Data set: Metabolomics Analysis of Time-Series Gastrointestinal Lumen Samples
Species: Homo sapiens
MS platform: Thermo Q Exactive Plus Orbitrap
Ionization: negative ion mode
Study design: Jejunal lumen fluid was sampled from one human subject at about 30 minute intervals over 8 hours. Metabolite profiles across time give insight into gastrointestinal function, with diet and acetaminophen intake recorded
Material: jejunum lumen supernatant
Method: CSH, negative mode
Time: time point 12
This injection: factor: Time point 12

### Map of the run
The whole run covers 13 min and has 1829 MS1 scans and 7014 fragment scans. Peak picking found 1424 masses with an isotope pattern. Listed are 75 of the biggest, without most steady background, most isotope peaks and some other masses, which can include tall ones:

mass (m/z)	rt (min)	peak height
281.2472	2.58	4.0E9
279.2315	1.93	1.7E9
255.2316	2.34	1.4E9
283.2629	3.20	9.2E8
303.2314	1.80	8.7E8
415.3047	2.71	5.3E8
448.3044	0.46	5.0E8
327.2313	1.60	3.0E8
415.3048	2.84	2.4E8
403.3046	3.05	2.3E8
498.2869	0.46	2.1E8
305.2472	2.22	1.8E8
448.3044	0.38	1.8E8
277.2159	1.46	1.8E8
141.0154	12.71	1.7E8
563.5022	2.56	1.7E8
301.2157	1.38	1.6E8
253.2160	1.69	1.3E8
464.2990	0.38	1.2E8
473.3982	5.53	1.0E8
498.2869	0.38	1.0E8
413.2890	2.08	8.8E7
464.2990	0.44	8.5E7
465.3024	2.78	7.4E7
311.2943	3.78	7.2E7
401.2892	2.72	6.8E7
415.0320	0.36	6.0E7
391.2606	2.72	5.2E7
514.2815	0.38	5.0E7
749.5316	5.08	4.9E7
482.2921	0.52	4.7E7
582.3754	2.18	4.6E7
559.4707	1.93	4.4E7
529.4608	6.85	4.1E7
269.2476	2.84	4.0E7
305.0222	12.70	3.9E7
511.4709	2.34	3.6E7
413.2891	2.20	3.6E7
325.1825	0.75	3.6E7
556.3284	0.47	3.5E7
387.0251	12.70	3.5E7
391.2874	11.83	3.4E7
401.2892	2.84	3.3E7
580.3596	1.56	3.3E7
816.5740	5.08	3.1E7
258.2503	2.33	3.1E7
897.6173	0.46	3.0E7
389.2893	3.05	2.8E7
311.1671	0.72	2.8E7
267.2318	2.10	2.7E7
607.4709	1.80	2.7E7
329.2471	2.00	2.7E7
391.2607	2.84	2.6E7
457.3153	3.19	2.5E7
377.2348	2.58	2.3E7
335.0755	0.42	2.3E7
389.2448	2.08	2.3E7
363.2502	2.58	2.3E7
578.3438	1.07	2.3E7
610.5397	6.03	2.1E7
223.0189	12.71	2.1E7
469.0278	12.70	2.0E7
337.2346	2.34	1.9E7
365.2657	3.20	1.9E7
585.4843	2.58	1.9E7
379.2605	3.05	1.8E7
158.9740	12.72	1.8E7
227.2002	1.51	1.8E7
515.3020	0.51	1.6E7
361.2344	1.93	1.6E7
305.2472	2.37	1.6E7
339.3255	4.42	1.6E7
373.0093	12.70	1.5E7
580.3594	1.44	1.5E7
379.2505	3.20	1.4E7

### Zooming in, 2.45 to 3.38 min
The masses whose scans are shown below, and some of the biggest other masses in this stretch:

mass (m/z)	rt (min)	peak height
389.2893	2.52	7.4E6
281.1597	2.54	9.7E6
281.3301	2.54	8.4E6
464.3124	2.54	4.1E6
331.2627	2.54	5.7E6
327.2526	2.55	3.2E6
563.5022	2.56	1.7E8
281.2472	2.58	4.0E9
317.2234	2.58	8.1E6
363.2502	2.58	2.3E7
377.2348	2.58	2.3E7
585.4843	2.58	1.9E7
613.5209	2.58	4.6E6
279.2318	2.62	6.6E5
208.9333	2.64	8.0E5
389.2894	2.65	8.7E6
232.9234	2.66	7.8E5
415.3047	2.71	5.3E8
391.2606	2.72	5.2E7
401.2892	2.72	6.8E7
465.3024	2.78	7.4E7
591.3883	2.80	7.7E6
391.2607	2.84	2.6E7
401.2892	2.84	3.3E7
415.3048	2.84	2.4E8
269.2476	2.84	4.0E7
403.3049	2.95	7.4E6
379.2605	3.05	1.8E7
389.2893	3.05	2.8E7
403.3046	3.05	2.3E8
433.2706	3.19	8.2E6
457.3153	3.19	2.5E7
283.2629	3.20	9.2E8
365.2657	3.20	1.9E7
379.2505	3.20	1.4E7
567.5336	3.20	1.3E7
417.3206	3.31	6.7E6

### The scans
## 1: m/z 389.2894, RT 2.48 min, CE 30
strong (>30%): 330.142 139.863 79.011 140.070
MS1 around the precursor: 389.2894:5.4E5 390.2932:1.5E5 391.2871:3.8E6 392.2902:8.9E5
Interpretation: Best ion formula, uncertain: C21H41O6-. This scan alone may not settle the call. Some main peaks are unassigned, so the spectrum may be mixed.

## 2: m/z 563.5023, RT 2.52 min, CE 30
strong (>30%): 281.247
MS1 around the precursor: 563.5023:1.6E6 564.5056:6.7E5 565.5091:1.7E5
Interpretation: Ion formula C36H67O4-; adduct and structure open. This scan alone may not settle the call.
Peak assignments:
281.247: C18H33O2-

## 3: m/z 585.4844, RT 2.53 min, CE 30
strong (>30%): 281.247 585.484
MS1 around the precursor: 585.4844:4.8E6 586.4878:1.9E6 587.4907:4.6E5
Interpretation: [M+Na-2H]- of C36H68O4; probably FAHFA 36:1, CCCCCCCCC=CCCCCCCCC(=O)OC(CCCCCCCCC)CCCCCCCC(=O)O or a near isomer. Another ion of the same compound would help confirm this.
Peak assignments:
281.247: C18H33O2-
585.484: C36H66NaO4- precursor

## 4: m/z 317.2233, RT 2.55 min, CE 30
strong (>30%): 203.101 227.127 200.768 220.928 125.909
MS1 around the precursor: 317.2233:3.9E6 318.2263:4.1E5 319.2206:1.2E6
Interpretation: Best ion formula, uncertain: C18H34ClO2-. Another ion of the same compound would help confirm this. Some main peaks are unassigned, so the spectrum may be mixed.

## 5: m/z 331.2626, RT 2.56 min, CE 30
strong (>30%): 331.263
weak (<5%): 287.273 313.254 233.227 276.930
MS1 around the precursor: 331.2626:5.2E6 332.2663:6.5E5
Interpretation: Likely formula C22H36O2 ([M-H]-, ion C22H35O2-). Class: Fatty Acyls.
Peak assignments:
233.227: C17H29-
287.273: C21H35-
331.263: C22H35O2- precursor

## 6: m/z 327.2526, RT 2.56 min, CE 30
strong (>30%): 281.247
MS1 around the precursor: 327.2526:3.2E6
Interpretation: Best ion formula, uncertain: C19H35O4-.
Peak assignments:
281.247: C18H33O2-

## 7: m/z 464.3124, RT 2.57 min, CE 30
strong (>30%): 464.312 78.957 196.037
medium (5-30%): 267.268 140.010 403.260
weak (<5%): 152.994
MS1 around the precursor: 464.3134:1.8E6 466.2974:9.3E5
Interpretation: Ion formula C23H47NO6P-; adduct and structure open. Class: Glycerophospholipids.
Peak assignments:
140.010: C2H7NO4P-
152.994: C3H6O5P-
196.037: C5H11NO5P-
267.268: C18H35O-
403.260: C21H40O5P-
464.312: C23H47NO6P- precursor

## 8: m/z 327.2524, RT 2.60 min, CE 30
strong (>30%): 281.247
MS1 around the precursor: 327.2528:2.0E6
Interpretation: Best ion formula, uncertain: C19H35O4-.
Peak assignments:
281.247: C18H33O2-

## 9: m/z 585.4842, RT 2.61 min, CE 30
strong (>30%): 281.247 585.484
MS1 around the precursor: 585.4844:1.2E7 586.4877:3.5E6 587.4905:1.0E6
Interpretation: [M+Na-2H]- of C36H68O4; probably FAHFA 36:1, CCCCCCCCC=CCCCCCCCC(=O)OC(CCCCCCCCC)CCCCCCCC(=O)O or a near isomer. Another ion of the same compound would help confirm this.
Peak assignments:
281.247: C18H33O2-
585.484: C36H66NaO4- precursor

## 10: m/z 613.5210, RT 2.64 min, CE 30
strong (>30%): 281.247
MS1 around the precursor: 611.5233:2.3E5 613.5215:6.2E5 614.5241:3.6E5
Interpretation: Best ion formula, uncertain: C37H71O6-.

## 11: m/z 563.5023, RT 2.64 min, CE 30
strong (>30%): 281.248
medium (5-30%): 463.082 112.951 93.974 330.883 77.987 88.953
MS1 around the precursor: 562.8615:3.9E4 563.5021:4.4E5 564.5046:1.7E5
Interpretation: Appears at about the same time as scan 3, and the two masses fit one molecule, C36H68O4, as [M+Na-2H]- there and [M-H]- here. The ion is then C36H67O4-.
Peak assignments:
281.248: C18H33O2-

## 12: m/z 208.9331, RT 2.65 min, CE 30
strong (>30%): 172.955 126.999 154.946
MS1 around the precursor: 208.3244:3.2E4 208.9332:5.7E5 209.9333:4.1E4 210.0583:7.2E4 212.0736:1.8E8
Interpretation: Ion formula C7H4Cl3O-; adduct and structure open. This scan alone may not settle the call.
Peak assignments:
172.955: C7H3Cl2O-

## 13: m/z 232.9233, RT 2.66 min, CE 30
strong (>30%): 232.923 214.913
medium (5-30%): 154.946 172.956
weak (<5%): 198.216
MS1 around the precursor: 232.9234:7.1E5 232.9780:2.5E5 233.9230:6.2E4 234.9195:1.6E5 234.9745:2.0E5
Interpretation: Likely inorganic or metal-containing ion.

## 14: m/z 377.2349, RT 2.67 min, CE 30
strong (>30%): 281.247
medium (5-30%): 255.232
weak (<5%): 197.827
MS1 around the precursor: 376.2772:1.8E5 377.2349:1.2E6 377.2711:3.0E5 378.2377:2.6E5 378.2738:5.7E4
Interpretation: Best ion formula, uncertain: C19H37O5S-. This scan alone may not settle the call.
Peak assignments:
255.232: C16H31O2-
281.247: C18H33O2-
Structure candidates for C19H38O5S [M-H]-, most likely first:
1-methoxy-1-oxooctadecane-2-sulfonic acid, CCCCCCCCCCCCCCCCC(C(=O)OC)S(=O)(=O)O: 0.15
18-methoxy-18-oxooctadecane-9-sulfonic acid, CCCCCCCCC(CCCCCCCCC(=O)OC)S(=O)(=O)O: 0.04
other: 0.81

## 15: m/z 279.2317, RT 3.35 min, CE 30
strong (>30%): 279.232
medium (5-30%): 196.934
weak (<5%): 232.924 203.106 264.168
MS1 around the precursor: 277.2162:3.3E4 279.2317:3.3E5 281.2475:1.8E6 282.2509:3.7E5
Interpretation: Best ion formula, uncertain: C18H31O2-. This scan alone may not settle the call.

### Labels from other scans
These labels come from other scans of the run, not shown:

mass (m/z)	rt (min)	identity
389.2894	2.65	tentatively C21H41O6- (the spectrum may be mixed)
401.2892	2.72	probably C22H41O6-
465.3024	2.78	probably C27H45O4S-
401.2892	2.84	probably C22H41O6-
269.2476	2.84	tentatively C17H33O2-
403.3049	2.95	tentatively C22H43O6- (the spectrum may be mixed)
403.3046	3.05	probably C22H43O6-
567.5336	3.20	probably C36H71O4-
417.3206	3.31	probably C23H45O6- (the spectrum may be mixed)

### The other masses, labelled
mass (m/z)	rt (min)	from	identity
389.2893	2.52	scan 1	tentatively C21H41O6- (the spectrum may be mixed)
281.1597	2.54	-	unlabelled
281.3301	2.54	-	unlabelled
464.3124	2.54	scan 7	C23H47NO6P-
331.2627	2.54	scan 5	probably C22H36O2 [M-H]-
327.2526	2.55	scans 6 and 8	tentatively C19H35O4-
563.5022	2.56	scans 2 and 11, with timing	probably [M-H]- of the molecule that gives 585.4843 (likely FAHFA 36:1 or an isomer)
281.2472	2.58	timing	probably [M-H]- of the molecule that gives 317.2234 (tentatively C18H34O2)
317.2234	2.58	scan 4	tentatively C18H34ClO2- (the spectrum may be mixed), which with 281.2472 and 363.2502 fits [M+Cl]- of C18H34O2
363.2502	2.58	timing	probably [M-H+CH3COONa]- of the molecule that gives 317.2234 (tentatively C18H34O2)
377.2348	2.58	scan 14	tentatively C19H37O5S-
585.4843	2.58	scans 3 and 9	likely FAHFA 36:1 or an isomer, C36H68O4 [M+Na-2H]-
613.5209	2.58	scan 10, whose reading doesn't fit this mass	unlabelled
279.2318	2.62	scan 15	tentatively C18H31O2-
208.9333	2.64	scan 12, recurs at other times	probably C7H4Cl3O- (perhaps background, or a peak's tail)
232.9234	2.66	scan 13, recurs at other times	probably an inorganic or metal-containing ion (perhaps background, or a peak's tail)
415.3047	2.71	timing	probably [M+CH3COO]- of the molecule that gives 401.2892 (C21H40O4)
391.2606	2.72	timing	probably [M+Cl]- of the molecule that gives 401.2892 (C21H40O4)
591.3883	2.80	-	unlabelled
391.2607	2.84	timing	probably [M+Cl]- of the molecule that gives 401.2892 (C21H40O4)
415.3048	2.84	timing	probably [M+CH3COO]- of the molecule that gives 401.2892 (C21H40O4)
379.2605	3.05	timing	probably [M+Cl]- of the molecule that gives 403.3046 (C20H40O4)
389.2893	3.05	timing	probably [M+HCOO]- of the molecule that gives 403.3046 (C20H40O4)
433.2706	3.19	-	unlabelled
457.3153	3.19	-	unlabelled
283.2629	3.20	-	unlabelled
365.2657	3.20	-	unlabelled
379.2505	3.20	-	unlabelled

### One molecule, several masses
- At 2.58 min, 2 masses probably come from one molecule, likely FAHFA 36:1 or an isomer (C36H68O4): 585.4843 [M+Na-2H]- and 563.5022 [M-H]-.
- At 2.58 min, 3 masses probably come from one molecule, C18H34O2: 317.2234 [M+Cl]-, 281.2472 [M-H]- and 363.2502 [M-H+CH3COONa]-.
- At 2.72 min, 3 masses probably come from one molecule, C21H40O4: 401.2892 [M+HCOO]-, 415.3047 [M+CH3COO]- and 391.2606 [M+Cl]-.
- At 2.84 min, 3 masses probably come from one molecule, C21H40O4: 401.2892 [M+HCOO]-, 415.3048 [M+CH3COO]- and 391.2607 [M+Cl]-.
- At 3.05 min, 3 masses probably come from one molecule, C20H40O4: 403.3046 [M+CH3COO]-, 389.2893 [M+HCOO]- and 379.2605 [M+Cl]-.